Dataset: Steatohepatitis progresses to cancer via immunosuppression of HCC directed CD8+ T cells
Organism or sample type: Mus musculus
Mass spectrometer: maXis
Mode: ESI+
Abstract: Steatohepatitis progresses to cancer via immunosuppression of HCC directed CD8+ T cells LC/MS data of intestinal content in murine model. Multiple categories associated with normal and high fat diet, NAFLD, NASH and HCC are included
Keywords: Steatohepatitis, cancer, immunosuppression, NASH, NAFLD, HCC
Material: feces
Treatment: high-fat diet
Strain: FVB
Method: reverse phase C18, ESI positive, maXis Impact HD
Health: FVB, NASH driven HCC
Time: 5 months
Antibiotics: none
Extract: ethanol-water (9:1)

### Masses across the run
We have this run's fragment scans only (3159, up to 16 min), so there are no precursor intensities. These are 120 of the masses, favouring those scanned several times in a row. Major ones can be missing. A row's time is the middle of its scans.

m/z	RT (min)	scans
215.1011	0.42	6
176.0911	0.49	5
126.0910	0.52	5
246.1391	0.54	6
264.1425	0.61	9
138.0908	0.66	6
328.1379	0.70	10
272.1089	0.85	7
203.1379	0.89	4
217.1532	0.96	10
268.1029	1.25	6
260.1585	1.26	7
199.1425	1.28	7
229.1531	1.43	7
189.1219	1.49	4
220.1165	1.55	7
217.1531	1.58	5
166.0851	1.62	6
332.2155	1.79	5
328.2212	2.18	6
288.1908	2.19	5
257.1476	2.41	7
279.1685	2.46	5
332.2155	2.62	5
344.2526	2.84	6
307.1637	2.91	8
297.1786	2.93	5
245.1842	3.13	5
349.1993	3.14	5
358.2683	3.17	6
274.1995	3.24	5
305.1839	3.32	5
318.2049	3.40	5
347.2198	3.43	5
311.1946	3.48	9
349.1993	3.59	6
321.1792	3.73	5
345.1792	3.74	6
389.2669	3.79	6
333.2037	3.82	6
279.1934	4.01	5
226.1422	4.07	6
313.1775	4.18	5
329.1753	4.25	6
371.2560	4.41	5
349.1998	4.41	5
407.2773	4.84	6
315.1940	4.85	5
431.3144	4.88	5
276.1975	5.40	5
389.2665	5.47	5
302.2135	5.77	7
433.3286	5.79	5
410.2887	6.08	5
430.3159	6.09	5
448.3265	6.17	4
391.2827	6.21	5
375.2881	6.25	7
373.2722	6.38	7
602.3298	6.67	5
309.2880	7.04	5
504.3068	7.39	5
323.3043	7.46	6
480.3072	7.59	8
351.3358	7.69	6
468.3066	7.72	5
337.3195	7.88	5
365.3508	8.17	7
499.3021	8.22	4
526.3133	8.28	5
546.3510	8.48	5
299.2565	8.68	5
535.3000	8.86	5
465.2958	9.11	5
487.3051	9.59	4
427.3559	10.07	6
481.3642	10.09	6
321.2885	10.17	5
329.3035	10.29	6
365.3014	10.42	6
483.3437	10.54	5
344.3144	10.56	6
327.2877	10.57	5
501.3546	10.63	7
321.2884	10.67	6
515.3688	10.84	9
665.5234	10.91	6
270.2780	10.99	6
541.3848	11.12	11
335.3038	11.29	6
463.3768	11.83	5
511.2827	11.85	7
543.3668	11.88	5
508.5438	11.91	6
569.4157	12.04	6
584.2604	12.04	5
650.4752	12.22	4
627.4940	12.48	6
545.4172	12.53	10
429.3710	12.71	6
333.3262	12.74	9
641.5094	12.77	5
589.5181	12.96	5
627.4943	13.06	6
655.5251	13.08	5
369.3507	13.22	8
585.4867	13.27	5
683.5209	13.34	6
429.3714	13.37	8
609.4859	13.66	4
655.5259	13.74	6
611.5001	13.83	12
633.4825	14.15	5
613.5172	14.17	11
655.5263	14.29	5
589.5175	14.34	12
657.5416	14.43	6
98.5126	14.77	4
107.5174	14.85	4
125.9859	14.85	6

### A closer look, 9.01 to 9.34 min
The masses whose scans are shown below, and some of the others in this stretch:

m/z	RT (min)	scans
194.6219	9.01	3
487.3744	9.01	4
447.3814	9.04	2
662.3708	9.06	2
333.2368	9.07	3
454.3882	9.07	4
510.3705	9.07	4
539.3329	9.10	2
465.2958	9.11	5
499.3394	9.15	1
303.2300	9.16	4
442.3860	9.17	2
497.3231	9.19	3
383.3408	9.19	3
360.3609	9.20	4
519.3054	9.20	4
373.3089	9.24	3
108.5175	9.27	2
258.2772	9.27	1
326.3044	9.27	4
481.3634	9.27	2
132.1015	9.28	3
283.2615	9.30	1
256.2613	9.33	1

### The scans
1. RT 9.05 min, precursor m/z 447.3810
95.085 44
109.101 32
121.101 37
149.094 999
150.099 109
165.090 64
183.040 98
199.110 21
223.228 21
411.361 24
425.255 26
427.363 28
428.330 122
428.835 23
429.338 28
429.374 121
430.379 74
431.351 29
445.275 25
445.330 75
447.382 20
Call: Ion formula probably C29H51O3+.
Annotated peaks: 447.382 = precursor | 429.374 = C29H49O2+ | 165.090 = C10H13O2+ | 149.094 = C10H13O+ | 95.085 = C7H11+
Possible structures for C29H50O3 [M+H]+ (probability): 13-hydroxy-alpha-tocopherol, Cc1c(C)c2c(c(C)c1O)CCC(C)(CCCC(C)CCCC(C)CCCC(C)CO)O2 6% | Tocopherylquinone, CC1=C(C)C(=O)C(CCC(C)(O)CCCC(C)CCCC(C)CCCC(C)C)=C(C)C1=O 5% | other 89%

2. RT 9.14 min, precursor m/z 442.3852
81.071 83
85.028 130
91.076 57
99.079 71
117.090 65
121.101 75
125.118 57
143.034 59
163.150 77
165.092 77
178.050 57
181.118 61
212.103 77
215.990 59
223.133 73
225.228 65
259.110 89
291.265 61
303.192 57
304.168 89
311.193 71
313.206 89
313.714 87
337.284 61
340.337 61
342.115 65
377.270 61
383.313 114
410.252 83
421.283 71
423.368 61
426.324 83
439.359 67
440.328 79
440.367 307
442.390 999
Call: Ion formula probably C26H52NO4+. This scan alone may not settle the call.

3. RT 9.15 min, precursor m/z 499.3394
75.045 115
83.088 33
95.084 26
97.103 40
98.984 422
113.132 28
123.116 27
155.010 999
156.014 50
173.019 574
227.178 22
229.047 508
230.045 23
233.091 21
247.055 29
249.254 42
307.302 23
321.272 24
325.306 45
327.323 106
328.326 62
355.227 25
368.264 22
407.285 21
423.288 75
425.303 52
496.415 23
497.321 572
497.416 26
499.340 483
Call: Tentatively the lipid LPG O-18:0 (C24H51O8P, [M+H]+).
Annotated peaks: 499.340 = precursor | 425.303 = C21H46O6P+ | 423.288 = C21H44O6P+ | 327.323 = C21H43O2+ | 173.019 = C3H10O6P+ | 155.010 = C3H8O5P+ | 98.984 = H4O4P+ | 75.045 = C3H7O2+

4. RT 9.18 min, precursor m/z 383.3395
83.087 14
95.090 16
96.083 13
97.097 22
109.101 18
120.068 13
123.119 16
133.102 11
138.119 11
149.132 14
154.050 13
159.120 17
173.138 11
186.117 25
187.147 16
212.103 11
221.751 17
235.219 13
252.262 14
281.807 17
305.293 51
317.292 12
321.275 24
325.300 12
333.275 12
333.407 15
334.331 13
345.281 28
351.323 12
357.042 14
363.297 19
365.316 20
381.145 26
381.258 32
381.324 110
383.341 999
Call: Losses from the precursor: C6H6 to 305.293. By mass alone: 109.101 C8H13+. Formula: undetermined. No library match.

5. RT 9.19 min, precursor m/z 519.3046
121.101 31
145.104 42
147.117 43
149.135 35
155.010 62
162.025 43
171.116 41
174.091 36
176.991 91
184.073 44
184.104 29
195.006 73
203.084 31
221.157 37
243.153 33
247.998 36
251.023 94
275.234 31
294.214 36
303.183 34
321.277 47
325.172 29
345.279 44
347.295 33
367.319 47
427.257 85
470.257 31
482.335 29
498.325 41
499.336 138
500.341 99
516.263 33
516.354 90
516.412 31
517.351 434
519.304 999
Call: Ion formula C24H49NaO8P+; adduct and structure open. Another ion of the same compound would help confirm this.

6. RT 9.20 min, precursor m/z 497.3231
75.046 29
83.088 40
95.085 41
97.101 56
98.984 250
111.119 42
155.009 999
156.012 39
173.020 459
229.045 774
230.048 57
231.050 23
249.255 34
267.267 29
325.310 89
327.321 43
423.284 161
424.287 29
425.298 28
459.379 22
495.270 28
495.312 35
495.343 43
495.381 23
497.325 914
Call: Likely the lipid LPG O-18:1 (C24H49O8P, [M+H]+).
Annotated peaks: 497.325 = precursor | 423.284 = C21H44O6P+ | 325.310 = C21H41O2+ | 229.045 = C6H14O7P+ | 173.020 = C3H10O6P+ | 155.009 = C3H8O5P+ | 98.984 = H4O4P+ | 97.101 = C7H13+ | 95.085 = C7H11+

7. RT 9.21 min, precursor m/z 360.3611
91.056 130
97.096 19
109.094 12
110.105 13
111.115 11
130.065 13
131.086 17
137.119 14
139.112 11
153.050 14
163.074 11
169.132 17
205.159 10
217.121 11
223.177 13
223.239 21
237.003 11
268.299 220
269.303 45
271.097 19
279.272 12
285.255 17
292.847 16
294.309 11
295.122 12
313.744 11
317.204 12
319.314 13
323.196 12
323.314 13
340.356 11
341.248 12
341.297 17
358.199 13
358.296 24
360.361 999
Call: [M]+ of C25H46N; a weak lead is Cetalkonium, CCCCCCCCCCCCCCCC[N+](C)(C)Cc1ccccc1 or something close to it. Likely class: Benzene and substituted derivatives.
Annotated peaks: 360.361 = precursor | 268.299 = C18H38N+ | 131.086 = C10H11+ | 111.115 = C8H15+

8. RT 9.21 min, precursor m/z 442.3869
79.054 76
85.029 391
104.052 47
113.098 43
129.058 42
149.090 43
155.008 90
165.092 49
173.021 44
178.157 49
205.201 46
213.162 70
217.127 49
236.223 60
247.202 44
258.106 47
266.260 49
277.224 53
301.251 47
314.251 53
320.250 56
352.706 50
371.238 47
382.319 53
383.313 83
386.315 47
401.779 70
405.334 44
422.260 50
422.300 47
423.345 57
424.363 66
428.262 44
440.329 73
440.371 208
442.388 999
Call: Ion formula probably C26H52NO4+.

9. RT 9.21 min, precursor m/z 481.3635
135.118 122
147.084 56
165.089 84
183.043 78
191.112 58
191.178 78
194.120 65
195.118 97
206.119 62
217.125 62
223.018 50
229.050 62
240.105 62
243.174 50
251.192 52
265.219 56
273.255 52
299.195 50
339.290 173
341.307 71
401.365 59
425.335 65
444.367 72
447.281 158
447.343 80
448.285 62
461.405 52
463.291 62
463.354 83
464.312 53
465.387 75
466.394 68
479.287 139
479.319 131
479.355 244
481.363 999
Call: Losses from the precursor: H2O to 463.354. By mass alone: 135.118 C10H15+. Formula: undetermined. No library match.

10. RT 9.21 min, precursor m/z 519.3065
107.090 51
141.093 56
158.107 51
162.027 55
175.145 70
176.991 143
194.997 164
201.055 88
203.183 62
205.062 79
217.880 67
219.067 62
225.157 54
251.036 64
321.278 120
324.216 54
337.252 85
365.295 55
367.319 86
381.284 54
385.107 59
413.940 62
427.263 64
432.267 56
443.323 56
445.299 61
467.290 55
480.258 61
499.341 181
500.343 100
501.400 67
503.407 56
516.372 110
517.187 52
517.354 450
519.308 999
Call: Comes out with scan 6, and the two masses fit one molecule, C24H49O8P, as [M+H]+ there and [M+Na]+ here. The ion is then C24H49NaO8P+.

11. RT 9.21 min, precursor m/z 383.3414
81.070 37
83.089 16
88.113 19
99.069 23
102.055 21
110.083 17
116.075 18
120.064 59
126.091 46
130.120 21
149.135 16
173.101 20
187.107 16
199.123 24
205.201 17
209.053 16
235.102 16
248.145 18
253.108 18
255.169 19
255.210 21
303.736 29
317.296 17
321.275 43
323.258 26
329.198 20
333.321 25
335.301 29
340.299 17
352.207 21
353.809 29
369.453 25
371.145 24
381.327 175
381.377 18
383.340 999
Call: By mass alone: 173.101 C6H13N4O2+, 120.064 C4H10NO3+, 102.055 C4H8NO2+, 81.070 C6H9+. Formula: undetermined. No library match.

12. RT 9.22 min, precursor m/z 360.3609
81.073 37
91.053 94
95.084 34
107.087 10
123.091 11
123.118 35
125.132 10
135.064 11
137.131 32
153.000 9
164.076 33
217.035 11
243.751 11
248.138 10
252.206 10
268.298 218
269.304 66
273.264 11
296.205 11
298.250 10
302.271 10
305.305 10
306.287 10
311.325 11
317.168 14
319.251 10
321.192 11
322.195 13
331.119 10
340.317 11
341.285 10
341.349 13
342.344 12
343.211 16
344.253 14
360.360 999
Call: [M]+ of C25H46N; a weak lead is Cetalkonium, CCCCCCCCCCCCCCCC[N+](C)(C)Cc1ccccc1 or something close to it. Likely class: Benzene and substituted derivatives.
Annotated peaks: 360.360 = precursor | 268.298 = C18H38N+ | 137.131 = C10H17+ | 125.132 = C9H17+ | 95.084 = C7H11+ | 91.053 = C7H7+

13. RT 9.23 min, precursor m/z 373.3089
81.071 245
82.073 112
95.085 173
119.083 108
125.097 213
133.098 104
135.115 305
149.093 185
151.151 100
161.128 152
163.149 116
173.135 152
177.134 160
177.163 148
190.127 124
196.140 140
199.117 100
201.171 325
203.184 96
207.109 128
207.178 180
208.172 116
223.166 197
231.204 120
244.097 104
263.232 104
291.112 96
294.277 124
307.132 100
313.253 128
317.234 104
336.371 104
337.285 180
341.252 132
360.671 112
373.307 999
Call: Ion formula probably C25H41O2+. This scan alone may not settle the call. Much of the strong signal is not assigned to this ion.

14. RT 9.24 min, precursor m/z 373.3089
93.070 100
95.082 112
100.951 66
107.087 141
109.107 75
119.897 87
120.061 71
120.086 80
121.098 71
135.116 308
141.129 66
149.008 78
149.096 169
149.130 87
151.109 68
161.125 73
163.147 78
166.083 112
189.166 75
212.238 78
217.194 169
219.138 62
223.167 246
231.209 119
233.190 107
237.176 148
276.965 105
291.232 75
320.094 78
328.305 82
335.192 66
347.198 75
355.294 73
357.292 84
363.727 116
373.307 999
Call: Ion formula C25H41O2+; adduct and structure open.

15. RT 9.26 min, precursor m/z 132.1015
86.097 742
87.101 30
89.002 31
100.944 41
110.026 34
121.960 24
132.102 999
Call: Ion formula C6H14NO2+; adduct and structure open. This scan alone may not settle the call.

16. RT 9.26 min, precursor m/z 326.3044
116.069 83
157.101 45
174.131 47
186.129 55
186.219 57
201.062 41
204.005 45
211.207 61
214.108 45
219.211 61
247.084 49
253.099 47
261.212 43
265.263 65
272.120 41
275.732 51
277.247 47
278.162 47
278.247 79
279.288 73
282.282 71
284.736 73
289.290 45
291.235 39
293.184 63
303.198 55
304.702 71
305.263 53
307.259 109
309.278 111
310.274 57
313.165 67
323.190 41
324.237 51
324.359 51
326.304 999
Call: Ion formula C20H40NO2+; adduct and structure open.

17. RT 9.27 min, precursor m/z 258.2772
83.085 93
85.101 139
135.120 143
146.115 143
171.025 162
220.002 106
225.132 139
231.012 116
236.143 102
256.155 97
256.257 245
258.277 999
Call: Ion formula probably C16H36NO+. This scan alone may not settle the call.

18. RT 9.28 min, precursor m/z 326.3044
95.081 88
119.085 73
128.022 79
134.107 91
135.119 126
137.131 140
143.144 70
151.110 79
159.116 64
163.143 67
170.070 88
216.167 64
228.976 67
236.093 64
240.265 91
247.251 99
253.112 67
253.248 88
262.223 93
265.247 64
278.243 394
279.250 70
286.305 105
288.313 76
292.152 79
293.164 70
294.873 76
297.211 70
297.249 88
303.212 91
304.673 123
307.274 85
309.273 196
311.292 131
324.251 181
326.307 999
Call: Ion formula C20H40NO2+; adduct and structure open.

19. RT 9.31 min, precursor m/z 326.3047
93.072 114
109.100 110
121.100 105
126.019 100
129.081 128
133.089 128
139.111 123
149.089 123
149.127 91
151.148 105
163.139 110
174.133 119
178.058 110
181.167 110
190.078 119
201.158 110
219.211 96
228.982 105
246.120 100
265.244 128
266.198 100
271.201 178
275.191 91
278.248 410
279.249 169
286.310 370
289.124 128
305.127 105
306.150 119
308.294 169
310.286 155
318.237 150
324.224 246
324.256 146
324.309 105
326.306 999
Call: Ion formula C20H40NO2+; adduct and structure open.

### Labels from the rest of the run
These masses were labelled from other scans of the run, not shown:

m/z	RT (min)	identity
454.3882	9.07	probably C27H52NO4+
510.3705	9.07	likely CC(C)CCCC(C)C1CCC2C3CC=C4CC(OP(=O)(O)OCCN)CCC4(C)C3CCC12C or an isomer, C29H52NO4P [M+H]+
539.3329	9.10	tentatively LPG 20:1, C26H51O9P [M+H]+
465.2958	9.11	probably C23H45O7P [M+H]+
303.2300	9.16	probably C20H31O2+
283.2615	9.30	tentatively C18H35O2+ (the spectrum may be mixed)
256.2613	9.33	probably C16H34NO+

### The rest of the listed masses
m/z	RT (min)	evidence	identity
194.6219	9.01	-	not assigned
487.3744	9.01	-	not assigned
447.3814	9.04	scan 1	tentatively C29H51O3+
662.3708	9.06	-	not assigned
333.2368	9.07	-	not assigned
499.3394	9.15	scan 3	tentatively LPG O-18:0, C24H51O8P [M+H]+
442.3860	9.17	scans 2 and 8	tentatively C26H52NO4+
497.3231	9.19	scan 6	likely LPG O-18:1, C24H49O8P [M+H]+
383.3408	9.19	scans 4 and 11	not assigned
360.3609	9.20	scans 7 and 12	tentatively Cetalkonium or an isomer, C25H46N [M]+, usually a lab contaminant
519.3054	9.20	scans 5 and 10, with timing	probably [M+Na]+ of the molecule that gives 497.3231 (likely LPG O-18:1)
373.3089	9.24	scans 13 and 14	tentatively C25H41O2+ (the spectrum may be mixed)
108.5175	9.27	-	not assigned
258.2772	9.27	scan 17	tentatively C16H36NO+
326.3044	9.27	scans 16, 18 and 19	probably C20H40NO2+
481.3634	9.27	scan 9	not assigned
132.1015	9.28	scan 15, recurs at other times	probably C6H14NO2+ (perhaps background, or a peak's tail)

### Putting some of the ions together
- At 9.19 min, 2 masses probably come from one molecule, likely LPG O-18:1 (C24H49O8P): 497.3231 [M+H]+ and 519.3054 [M+Na]+.